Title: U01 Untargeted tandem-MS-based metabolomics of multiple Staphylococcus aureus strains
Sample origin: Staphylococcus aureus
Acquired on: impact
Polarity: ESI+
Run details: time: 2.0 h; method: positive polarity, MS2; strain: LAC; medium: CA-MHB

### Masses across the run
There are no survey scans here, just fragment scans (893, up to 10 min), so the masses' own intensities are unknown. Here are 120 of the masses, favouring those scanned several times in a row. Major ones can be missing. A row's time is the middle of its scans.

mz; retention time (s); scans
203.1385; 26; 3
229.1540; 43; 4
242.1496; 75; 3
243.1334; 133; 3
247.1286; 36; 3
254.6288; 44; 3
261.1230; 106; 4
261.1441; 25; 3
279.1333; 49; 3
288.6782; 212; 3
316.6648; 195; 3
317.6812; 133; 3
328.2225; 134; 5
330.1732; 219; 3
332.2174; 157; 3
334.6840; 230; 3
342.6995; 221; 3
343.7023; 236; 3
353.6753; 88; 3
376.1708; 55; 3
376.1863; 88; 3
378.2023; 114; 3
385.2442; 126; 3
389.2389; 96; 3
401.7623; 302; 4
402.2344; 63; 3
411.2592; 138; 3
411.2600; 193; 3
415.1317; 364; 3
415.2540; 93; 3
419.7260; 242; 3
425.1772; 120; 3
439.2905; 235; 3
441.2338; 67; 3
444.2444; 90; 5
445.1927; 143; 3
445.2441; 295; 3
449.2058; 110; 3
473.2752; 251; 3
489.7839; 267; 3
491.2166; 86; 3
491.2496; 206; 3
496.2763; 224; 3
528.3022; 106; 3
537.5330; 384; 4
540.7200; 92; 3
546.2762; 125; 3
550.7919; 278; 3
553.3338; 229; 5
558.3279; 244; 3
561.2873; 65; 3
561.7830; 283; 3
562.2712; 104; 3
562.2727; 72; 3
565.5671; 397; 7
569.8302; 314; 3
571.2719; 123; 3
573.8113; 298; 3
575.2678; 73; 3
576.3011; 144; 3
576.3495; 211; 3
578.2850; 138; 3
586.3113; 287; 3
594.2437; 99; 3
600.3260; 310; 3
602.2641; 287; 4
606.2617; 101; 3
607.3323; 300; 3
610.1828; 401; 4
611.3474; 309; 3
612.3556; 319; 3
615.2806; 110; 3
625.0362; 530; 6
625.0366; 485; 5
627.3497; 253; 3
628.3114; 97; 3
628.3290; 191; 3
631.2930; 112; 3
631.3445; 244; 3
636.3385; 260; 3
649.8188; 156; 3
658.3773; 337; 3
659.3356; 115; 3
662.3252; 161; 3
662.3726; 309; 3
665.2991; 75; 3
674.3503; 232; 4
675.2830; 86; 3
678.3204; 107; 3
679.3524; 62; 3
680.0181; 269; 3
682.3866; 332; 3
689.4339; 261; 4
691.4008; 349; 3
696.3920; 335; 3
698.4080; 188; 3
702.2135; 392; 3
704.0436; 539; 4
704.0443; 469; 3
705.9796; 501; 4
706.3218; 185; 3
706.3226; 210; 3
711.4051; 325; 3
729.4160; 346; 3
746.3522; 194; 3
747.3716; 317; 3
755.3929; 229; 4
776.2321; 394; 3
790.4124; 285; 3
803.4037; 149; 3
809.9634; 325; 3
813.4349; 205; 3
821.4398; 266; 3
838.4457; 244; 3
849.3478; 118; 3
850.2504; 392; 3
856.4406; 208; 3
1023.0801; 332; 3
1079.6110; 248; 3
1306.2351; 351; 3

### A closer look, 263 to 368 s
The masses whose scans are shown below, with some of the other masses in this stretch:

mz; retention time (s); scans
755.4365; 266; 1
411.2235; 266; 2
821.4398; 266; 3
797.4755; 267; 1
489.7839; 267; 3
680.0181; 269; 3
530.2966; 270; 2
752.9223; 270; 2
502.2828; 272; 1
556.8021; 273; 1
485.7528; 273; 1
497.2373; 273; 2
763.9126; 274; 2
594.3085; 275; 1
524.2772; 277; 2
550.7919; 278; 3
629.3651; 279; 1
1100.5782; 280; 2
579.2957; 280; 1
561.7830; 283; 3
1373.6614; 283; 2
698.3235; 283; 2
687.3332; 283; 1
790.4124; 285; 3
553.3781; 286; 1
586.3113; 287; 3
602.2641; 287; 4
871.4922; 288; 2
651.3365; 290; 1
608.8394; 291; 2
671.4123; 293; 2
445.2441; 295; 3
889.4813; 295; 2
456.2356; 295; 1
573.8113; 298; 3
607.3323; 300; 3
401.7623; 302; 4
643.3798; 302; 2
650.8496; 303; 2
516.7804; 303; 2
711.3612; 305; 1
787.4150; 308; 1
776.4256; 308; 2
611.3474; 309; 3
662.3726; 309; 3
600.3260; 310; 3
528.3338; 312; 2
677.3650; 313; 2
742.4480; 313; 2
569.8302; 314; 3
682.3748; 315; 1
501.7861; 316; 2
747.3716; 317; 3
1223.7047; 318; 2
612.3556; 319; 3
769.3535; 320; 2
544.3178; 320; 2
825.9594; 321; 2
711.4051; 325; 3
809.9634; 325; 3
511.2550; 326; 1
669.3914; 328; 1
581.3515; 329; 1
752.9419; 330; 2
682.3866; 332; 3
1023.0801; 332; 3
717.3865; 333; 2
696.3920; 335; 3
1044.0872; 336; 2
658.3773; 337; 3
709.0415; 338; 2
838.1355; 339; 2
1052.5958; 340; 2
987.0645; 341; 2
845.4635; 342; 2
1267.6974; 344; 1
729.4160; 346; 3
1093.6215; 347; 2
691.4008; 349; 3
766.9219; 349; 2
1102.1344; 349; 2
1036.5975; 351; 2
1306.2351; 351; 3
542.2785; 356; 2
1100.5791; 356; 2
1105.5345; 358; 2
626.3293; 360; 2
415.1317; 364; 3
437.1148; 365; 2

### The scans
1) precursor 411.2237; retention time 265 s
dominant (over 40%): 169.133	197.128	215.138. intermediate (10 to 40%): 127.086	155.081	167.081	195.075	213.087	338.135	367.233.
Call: Ranked ion formulas (unconfirmed): C19H31N4O6+, score 0.09. Precursor loses CO2 to 367.233.

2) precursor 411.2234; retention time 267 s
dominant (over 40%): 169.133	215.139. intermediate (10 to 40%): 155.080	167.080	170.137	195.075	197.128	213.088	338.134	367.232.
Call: Ranked ion formulas (unconfirmed): C19H31N4O6+, score 0.09. Precursor loses CO2 to 367.232.

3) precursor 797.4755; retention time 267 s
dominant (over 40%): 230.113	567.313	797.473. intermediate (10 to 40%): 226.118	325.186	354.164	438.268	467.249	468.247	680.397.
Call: Best ion formula, uncertain: C37H65N8O11+. Confidence 0.62.
Assigned peaks:
- 797.473: precursor
- 226.118: C10H16N3O3+

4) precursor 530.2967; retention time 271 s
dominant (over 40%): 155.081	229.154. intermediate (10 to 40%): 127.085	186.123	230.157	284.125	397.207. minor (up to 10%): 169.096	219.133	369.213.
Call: [M+H]+ of C27H39N5O6; a weak lead is CCC(C)C(NC(=O)C1CCCN1C(=O)C(Cc1ccccc1)NC(=O)C1CCCN1C(=O)CN)C(=O)O or something close to it. Confidence 0.52. Class: Polypeptides.
Assigned peaks:
- 284.125: C17H18NO3+
- 229.154: C11H21N2O3+
- 219.133: C9H19N2O4+
- 186.123: C8H16N3O2+
- 169.096: C8H13N2O2+
- 155.081: C7H11N2O2+
- 127.085: C6H11N2O+
Possible structures for C27H39N5O6 [M+H]+ (probability):
- 0.29 CCC(C)C(NC(=O)C1CCCN1C(=O)C(Cc1ccccc1)NC(=O)C1CCCN1C(=O)CN)C(=O)O
- 0.17 CC(C)CC(NC(=O)C1CCCN1C(=O)C(Cc1ccccc1)NC(=O)C1CCCN1C(=O)CN)C(=O)O
- 0.54 something else

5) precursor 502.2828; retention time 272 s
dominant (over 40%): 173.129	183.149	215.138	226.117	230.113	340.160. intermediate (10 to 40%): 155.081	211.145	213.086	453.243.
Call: Not annotated.

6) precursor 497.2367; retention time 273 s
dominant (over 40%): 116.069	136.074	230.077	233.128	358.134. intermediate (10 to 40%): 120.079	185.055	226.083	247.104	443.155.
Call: By mass alone: 116.069 C5H10NO2+.

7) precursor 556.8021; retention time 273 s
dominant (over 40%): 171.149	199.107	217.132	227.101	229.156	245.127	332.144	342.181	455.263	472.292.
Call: Unknown.

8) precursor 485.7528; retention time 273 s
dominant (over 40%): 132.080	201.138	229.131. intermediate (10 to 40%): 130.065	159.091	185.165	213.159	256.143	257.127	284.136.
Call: By mass alone: 132.080 C9H10N+, 130.065 C9H8N+. Possible markers: 130.065 (indole methylene).

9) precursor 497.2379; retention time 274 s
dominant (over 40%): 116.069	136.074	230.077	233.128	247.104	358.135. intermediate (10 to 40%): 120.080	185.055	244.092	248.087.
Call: By mass alone: 116.069 C5H10NO2+.

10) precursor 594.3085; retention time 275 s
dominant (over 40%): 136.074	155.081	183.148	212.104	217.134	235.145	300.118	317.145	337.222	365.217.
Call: Not annotated.

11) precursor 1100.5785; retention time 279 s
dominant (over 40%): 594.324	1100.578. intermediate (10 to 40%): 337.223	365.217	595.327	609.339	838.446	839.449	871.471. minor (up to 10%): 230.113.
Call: Composition C55H78N11O13+; not identified further. Confidence 0.98. Class: Carboxylic acids and derivatives.

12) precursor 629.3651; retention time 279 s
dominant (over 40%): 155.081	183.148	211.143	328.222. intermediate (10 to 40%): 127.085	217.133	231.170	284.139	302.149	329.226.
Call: [M+H]+ of C32H48N6O7; a weak lead is CCC(C)C(NC(=O)C1CCCN1C(=O)C(Cc1ccccc1)NC(=O)C1CCCN1C(=O)CN)C(=O)NC(C(=O)O)C(C)C or something close to it. Confidence 0.52.
Assigned peaks:
- 328.222: C16H30N3O4+
- 302.149: C16H20N3O3+
- 231.170: C11H23N2O3+
- 217.133: C13H17N2O+
- 211.143: C11H19N2O2+
- 183.148: C10H19N2O+
- 155.081: C7H11N2O2+
- 127.085: C6H11N2O+
Possible structures for C32H48N6O7 [M+H]+ (probability):
- 0.42 CCC(C)C(NC(=O)C1CCCN1C(=O)C(Cc1ccccc1)NC(=O)C1CCCN1C(=O)CN)C(=O)NC(C(=O)O)C(C)C
- 0.07 CC(C)CC(NC(=O)C1CCCN1C(=O)C(Cc1ccccc1)NC(=O)C1CCCN1C(=O)CN)C(=O)NC(C(=O)O)C(C)C (in silico)
- 0.51 something else

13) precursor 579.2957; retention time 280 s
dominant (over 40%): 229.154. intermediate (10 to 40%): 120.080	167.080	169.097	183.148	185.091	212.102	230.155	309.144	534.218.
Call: Best ion formula, uncertain: C30H39N6O6+. This spectrum alone may not be enough to confirm it. Confidence 0.50.
Assigned peaks:
- 229.154: C11H21N2O3+
- 212.102: C9H14N3O3+
- 185.091: C8H13N2O3+
- 183.148: C10H19N2O+
- 169.097: C8H13N2O2+
- 167.080: C8H11N2O2+
- 120.080: C8H10N+

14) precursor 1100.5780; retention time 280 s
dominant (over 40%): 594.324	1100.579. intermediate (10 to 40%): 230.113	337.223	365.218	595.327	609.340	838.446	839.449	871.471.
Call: Composition C55H78N11O13+; not identified further. Confidence 0.98. Class: Carboxylic acids and derivatives.

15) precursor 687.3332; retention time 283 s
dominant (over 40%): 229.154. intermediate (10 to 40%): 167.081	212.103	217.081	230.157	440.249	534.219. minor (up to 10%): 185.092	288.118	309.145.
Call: Unassigned.

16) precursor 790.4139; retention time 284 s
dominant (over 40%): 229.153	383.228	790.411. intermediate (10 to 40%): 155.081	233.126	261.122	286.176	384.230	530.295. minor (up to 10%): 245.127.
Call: [M+H]+ of C41H55N7O9; probably CCC(C)C(NC(=O)C1CCCN1C(=O)CNC(=O)C1CCCN1C(=O)C(Cc1ccccc1)NC(=O)C1CCCN1C(=O)C(N)Cc1ccc(O)cc1)C(=O)O or a near isomer. Confidence 0.71.
Assigned peaks:
- 790.411: precursor
- 261.122: C14H17N2O3+
- 245.127: C14H17N2O2+
- 233.126: C13H17N2O2+
- 229.153: C11H21N2O3+
- 155.081: C7H11N2O2+

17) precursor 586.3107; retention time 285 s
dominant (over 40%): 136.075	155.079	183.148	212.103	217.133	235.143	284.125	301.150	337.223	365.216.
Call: Best ion formula, uncertain: C26H44N5O10+. This spectrum alone may not be enough to confirm it. Confidence 0.62.
Assigned peaks:
- 337.223: C17H29N4O3+
- 235.143: C13H19N2O2+
- 217.133: C13H17N2O+
- 183.148: C10H19N2O+
- 136.075: C8H10NO+

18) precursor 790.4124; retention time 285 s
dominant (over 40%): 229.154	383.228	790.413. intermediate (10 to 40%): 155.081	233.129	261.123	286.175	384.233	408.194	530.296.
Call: [M+H]+ of C41H55N7O9; probably CCC(C)C(NC(=O)C1CCCN1C(=O)CNC(=O)C1CCCN1C(=O)C(Cc1ccccc1)NC(=O)C1CCCN1C(=O)C(N)Cc1ccc(O)cc1)C(=O)O or a near isomer. Confidence 0.71.
Assigned peaks:
- 790.413: precursor
- 261.123: C14H17N2O3+
- 233.129: C13H17N2O2+
- 229.154: C11H21N2O3+
- 155.081: C7H11N2O2+

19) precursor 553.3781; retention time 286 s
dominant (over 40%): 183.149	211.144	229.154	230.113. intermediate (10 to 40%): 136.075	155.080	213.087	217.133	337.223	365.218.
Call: C28H50N5O6+; most likely C28H49N5O6 as [M+H]+. No structure assigned. The selected precursor is its M+1 isotope peak. Confidence 0.84.

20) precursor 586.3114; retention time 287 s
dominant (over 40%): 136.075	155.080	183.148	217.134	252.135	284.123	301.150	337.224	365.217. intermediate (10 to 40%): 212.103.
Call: Best ion formula, uncertain: C26H44N5O10+. This spectrum alone may not be enough to confirm it. Confidence 0.56.
Assigned peaks:
- 337.224: C17H29N4O3+
- 284.123: C12H18N3O5+
- 217.134: C13H17N2O+
- 212.103: C9H14N3O3+
- 183.148: C10H19N2O+
- 155.080: C7H11N2O2+
- 136.075: C8H10NO+

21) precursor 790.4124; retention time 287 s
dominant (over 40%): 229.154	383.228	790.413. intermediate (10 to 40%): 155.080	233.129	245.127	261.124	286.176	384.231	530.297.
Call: [M+H]+ of C41H55N7O9; probably CCC(C)C(NC(=O)C1CCCN1C(=O)CNC(=O)C1CCCN1C(=O)C(Cc1ccccc1)NC(=O)C1CCCN1C(=O)C(N)Cc1ccc(O)cc1)C(=O)O or a near isomer. Confidence 0.71.
Assigned peaks:
- 790.413: precursor
- 245.127: C14H17N2O2+
- 233.129: C13H17N2O2+
- 229.154: C11H21N2O3+
- 155.080: C7H11N2O2+

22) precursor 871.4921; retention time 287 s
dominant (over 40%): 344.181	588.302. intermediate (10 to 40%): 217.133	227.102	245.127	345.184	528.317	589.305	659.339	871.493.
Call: C43H67N8O11+; most likely C43H66N8O11 as [M+H]+. No structure assigned. Confidence 0.76.
Assigned peaks:
- 871.493: precursor
- 245.127: C14H17N2O2+
- 217.133: C13H17N2O+

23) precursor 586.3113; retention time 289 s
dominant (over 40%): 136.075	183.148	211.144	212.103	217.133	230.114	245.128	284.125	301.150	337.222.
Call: Best ion formula, uncertain: C26H44N5O10+. This spectrum alone may not be enough to confirm it. Confidence 0.55.
Assigned peaks:
- 245.128: C14H17N2O2+
- 217.133: C13H17N2O+
- 211.144: C11H19N2O2+
- 183.148: C10H19N2O+
- 136.075: C8H10NO+

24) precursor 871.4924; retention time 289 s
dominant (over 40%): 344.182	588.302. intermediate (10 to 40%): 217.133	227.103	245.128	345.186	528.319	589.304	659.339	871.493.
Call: C43H67N8O11+; most likely C43H66N8O11 as [M+H]+. No structure assigned. Confidence 0.75.
Assigned peaks:
- 871.493: precursor
- 245.128: C14H17N2O2+
- 217.133: C13H17N2O+

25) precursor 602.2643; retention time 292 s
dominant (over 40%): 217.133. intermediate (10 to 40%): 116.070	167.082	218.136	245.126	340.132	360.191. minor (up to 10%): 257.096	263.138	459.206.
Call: C29H40N5O7S+; most likely C29H39N5O7S as [M+H]+. No structure assigned. Confidence 0.96.
Assigned peaks:
- 263.138: C14H19N2O3+
- 245.126: C14H17N2O2+
- 217.133: C13H17N2O+
- 167.082: C8H11N2O2+
- 116.070: C5H10NO2+
Possible structures for C29H39N5O7S [M+H]+ (probability):
- 0.22 CSCCC(NC(=O)C1CCC(=O)N1)C(=O)N1CCCC1C(=O)NC(Cc1ccccc1)C(=O)N1CCCC1C(=O)O (in silico)
- 0.78 something else

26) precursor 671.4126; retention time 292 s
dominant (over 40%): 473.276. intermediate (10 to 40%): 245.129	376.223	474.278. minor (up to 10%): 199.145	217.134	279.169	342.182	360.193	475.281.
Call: [M+H]+ of C35H54N6O7; a weak lead is CC(C)CC(NC(=O)C(Cc1ccccc1)NC(=O)C1CCCN1C(=O)C1CCCN1C(=O)C(NC(=O)C(N)C(C)C)C(C)C)C(=O)O or something close to it. Confidence 0.58. Class: Polypeptides.
Assigned peaks:
- 473.276: C25H37N4O5+
- 360.193: C24H26NO2+
- 279.169: C15H23N2O3+
- 245.129: C14H17N2O2+
- 217.134: C13H17N2O+
- 199.145: C10H19N2O2+

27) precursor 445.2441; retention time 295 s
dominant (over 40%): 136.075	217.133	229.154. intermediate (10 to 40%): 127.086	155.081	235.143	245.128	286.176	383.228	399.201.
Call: Precursor loses C2H6O to 399.201.

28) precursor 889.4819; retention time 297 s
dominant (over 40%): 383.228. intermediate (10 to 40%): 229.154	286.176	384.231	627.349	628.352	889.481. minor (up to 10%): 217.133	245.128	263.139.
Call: [M+H]+ of C46H64N8O10; a weak lead is CCC(C)C(NC(=O)C1CCCN1C(=O)CNC(=O)C1CCCN1C(=O)C(Cc1ccccc1)NC(=O)C1CCCN1C(=O)C(Cc1ccc(O)cc1)NC(=O)C(N)C(C)C)C(=O)O or something close to it. Confidence 0.51. Class: Carboxylic acids and derivatives.
Assigned peaks:
- 889.481: precursor
- 263.139: C14H19N2O3+
- 245.128: C14H17N2O2+
- 229.154: C11H21N2O3+
- 217.133: C13H17N2O+
Possible structures for C46H64N8O10 [M+H]+ (probability):
- 0.38 CCC(C)C(NC(=O)C1CCCN1C(=O)CNC(=O)C1CCCN1C(=O)C(Cc1ccccc1)NC(=O)C1CCCN1C(=O)C(Cc1ccc(O)cc1)NC(=O)C(N)C(C)C)C(=O)O
- 0.62 something else

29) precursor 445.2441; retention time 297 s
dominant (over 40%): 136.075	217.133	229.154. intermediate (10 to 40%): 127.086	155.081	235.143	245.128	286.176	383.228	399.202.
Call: Ranked ion formulas (unconfirmed): C23H33N4O5+, score 0.12. Precursor loses C2H6O to 399.202.

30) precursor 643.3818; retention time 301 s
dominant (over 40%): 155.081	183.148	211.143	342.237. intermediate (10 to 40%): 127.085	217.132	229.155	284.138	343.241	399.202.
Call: C33H51N6O7+; most likely C33H50N6O7 as [M+H]+. No structure assigned. Confidence 0.84. Class: Polypeptides.
Assigned peaks:
- 399.202: C21H27N4O4+
- 342.237: C17H32N3O4+
- 284.138: C16H18N3O2+
- 229.155: C11H21N2O3+
- 217.132: C13H17N2O+
- 211.143: C11H19N2O2+
- 183.148: C10H19N2O+
- 155.081: C7H11N2O2+
- 127.085: C6H11N2O+
Possible structures for C33H50N6O7 [M+H]+ (probability):
- 0.09 CCC(C)C(NC(=O)C(NC(=O)C1CCCN1C(=O)C(Cc1ccccc1)NC(=O)C1CCCN1C(=O)CN)C(C)CC)C(=O)O
- 0.03 CCC(C)C(NC(=O)C1CCCN1C(=O)C(Cc1ccccc1)NC(=O)C1CCCN1C(=O)CN)C(=O)NC(CC(C)C)C(=O)O
- 0.88 something else

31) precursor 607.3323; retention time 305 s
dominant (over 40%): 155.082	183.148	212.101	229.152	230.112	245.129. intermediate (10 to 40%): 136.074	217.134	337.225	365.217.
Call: Unknown.

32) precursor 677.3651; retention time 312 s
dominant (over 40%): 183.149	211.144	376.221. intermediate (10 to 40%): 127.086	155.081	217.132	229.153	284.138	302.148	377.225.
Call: C36H49N6O7+; most likely C36H48N6O7 as [M+H]+. No structure assigned. Confidence 0.97. Class: Polypeptides.
Assigned peaks:
- 302.148: C16H20N3O3+
- 284.138: C16H18N3O2+
- 229.153: C11H21N2O3+
- 217.132: C13H17N2O+
- 211.144: C11H19N2O2+
- 183.149: C10H19N2O+
- 155.081: C7H11N2O2+
- 127.086: C6H11N2O+

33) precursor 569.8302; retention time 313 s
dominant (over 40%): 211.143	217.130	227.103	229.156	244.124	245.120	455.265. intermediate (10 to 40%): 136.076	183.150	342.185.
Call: No confident match or formula.

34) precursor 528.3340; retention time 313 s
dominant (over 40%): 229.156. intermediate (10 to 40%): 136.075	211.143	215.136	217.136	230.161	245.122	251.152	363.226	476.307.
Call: Unassigned.

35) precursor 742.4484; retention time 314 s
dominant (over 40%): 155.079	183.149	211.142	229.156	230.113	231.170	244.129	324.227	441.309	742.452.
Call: [M+H]+ of C38H59N7O8; a weak lead is CCC(C)C(NC(=O)C(NC(=O)C1CCCN1C(=O)C(Cc1ccccc1)NC(=O)C1CCCN1C(=O)CN)C(C)CC)C(=O)NC(C(=O)O)C(C)C or something close to it. Confidence 0.52. Class: Polypeptides.
Assigned peaks:
- 742.452: precursor
- 324.227: C17H30N3O3+
- 231.170: C11H23N2O3+
- 211.142: C11H19N2O2+
- 183.149: C10H19N2O+
Possible structures for C38H59N7O8 [M+H]+ (probability):
- 0.23 CCC(C)C(NC(=O)C(NC(=O)C1CCCN1C(=O)C(Cc1ccccc1)NC(=O)C1CCCN1C(=O)CN)C(C)CC)C(=O)NC(C(=O)O)C(C)C
- 0.16 CCC(C)C(NC(=O)C1CCCN1C(=O)C(Cc1ccccc1)NC(=O)C1CCCN1C(=O)CN)C(=O)NC(CC(C)C)C(=O)NC(C(=O)O)C(C)C
- 0.61 something else

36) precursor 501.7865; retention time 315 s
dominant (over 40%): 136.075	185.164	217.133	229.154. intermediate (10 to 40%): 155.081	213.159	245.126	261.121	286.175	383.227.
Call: No annotation.

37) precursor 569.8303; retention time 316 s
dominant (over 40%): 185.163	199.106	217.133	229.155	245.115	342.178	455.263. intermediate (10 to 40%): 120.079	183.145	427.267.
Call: Not annotated.

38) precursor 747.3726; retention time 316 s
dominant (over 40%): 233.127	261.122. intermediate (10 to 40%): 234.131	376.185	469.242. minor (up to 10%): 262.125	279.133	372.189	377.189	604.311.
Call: C39H51N6O9+; most likely C39H50N6O9 as [M+H]+. No structure assigned. Confidence 0.96.
Assigned peaks:
- 372.189: C20H26N3O4+
- 261.122: C14H17N2O3+
- 233.127: C13H17N2O2+

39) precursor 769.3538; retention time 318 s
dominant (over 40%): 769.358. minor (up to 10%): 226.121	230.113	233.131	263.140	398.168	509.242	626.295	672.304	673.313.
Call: Comes out with scan 38, and the two masses fit one molecule, C39H50N6O9, as [M+H]+ there and [M+Na]+ here. Going by this scan only: Unassigned.

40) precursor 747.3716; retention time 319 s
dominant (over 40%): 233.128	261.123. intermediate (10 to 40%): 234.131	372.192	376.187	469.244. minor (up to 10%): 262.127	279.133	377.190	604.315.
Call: C39H51N6O9+; most likely C39H50N6O9 as [M+H]+. No structure assigned. Confidence 0.96. Class: Polypeptides.
Assigned peaks:
- 261.123: C14H17N2O3+
- 233.128: C13H17N2O2+
Possible structures for C39H50N6O9 [M+H]+ (probability):
- 0.18 CC(C)CC(NC(=O)C(Cc1ccccc1)NC(=O)C1CCC(=O)N1)C(=O)N1CCCC1C(=O)NC(Cc1ccc(O)cc1)C(=O)N1CCCC1C(=O)O (in silico)
- 0.82 something else

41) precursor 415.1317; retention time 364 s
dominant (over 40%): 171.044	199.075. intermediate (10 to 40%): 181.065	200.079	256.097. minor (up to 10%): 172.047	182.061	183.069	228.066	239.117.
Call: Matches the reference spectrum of nafcillin. Formula C21H22N2O5S, ion [M+H]+, structure CCOc1ccc2ccccc2c1C(=O)NC1C(=O)N2C1SC(C)(C)C2C(=O)O.
Assigned peaks:
- 239.117: C15H15N2O+
- 182.061: C9H12NOS+
- 181.065: C13H9O+
- 171.044: C11H7O2+

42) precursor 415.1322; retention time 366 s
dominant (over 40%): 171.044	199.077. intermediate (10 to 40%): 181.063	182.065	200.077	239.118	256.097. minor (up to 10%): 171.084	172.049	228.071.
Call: Tentative: nafcillin (C21H22N2O5S, [M+H]+), CCOc1ccc2ccccc2c1C(=O)NC1C(=O)N2C1SC(C)(C)C2C(=O)O, or a close isomer.
Assigned peaks:
- 199.077: C10H15O2S+

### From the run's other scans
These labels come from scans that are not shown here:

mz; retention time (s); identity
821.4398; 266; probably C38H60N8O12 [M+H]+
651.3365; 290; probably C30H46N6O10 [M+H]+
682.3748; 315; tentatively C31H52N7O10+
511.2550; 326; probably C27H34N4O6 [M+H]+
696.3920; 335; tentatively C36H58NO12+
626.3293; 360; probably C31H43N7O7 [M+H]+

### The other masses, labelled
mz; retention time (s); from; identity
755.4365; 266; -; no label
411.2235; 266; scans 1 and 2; no label
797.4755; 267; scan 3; tentatively C37H65N8O11+
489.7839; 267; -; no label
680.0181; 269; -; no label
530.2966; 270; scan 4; tentatively CCC(C)C(NC(=O)C1CCCN1C(=O)C(Cc1ccccc1)NC(=O)C1CCCN1C(=O)CN)C(=O)O or an isomer, C27H39N5O6 [M+H]+
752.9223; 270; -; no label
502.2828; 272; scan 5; no label
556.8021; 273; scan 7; no label
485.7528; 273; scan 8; no label
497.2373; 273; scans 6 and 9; no label
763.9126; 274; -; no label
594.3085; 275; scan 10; no label
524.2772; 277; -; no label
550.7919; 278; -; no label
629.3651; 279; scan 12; tentatively CCC(C)C(NC(=O)C1CCCN1C(=O)C(Cc1ccccc1)NC(=O)C1CCCN1C(=O)CN)C(=O)NC(C(=O)O)C(C)C or an isomer, C32H48N6O7 [M+H]+
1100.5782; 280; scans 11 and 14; C55H78N11O13+
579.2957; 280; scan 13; tentatively C30H39N6O6+
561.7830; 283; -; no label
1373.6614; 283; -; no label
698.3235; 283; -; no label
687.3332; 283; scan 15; no label
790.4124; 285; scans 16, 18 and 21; likely CCC(C)C(NC(=O)C1CCCN1C(=O)CNC(=O)C1CCCN1C(=O)C(Cc1ccccc1)NC(=O)C1CCCN1C(=O)C(N)Cc1ccc(O)cc1)C(=O)O or an isomer, C41H55N7O9 [M+H]+
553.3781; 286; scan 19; perhaps an isotope peak of C28H50N5O6+
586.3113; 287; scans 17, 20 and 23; tentatively C26H44N5O10+
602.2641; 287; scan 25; probably C29H39N5O7S [M+H]+
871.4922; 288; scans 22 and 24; probably C43H66N8O11 [M+H]+
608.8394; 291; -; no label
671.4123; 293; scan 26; tentatively CC(C)CC(NC(=O)C(Cc1ccccc1)NC(=O)C1CCCN1C(=O)C1CCCN1C(=O)C(NC(=O)C(N)C(C)C)C(C)C)C(=O)O or an isomer, C35H54N6O7 [M+H]+
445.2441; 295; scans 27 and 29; no label
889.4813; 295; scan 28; tentatively CCC(C)C(NC(=O)C1CCCN1C(=O)CNC(=O)C1CCCN1C(=O)C(Cc1ccccc1)NC(=O)C1CCCN1C(=O)C(Cc1ccc(O)cc1)NC(=O)C(N)C(C)C)C(=O)O or an isomer, C46H64N8O10 [M+H]+
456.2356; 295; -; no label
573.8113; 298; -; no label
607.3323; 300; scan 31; no label
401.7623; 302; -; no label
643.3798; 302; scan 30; probably C33H50N6O7 [M+H]+
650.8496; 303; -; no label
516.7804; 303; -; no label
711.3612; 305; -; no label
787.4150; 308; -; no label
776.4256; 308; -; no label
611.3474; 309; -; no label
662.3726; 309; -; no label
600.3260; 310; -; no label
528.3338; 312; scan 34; no label
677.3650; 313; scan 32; probably C36H48N6O7 [M+H]+
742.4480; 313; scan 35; tentatively CCC(C)C(NC(=O)C(NC(=O)C1CCCN1C(=O)C(Cc1ccccc1)NC(=O)C1CCCN1C(=O)CN)C(C)CC)C(=O)NC(C(=O)O)C(C)C or an isomer, C38H59N7O8 [M+H]+
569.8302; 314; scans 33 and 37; no label
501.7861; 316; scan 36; no label
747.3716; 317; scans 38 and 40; probably C39H50N6O9 [M+H]+
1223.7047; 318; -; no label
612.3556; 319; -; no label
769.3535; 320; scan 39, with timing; probably [M+Na]+ of the molecule that gives 747.3716 (C39H50N6O9)
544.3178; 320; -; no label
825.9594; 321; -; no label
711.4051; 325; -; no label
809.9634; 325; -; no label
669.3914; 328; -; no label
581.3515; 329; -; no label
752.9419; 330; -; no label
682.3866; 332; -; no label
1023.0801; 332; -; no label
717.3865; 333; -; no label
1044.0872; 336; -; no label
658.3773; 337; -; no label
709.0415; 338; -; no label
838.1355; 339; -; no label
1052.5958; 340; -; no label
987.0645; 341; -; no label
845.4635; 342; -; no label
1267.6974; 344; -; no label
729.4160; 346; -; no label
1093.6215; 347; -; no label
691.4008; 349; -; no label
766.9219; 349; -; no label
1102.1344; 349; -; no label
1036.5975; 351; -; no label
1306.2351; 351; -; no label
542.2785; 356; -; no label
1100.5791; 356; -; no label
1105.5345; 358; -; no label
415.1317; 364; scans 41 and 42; putatively nafcillin, C21H22N2O5S [M+H]+
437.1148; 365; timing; probably [M+Na]+ of the molecule that gives 415.1317 (putatively nafcillin)

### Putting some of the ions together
- At 317 s, 2 masses probably come from one molecule, C39H50N6O9: 747.3716 [M+H]+ and 769.3535 [M+Na]+.
- At 364 s, 2 masses probably come from one molecule, putatively nafcillin (C21H22N2O5S): 415.1317 [M+H]+ and 437.1148 [M+Na]+.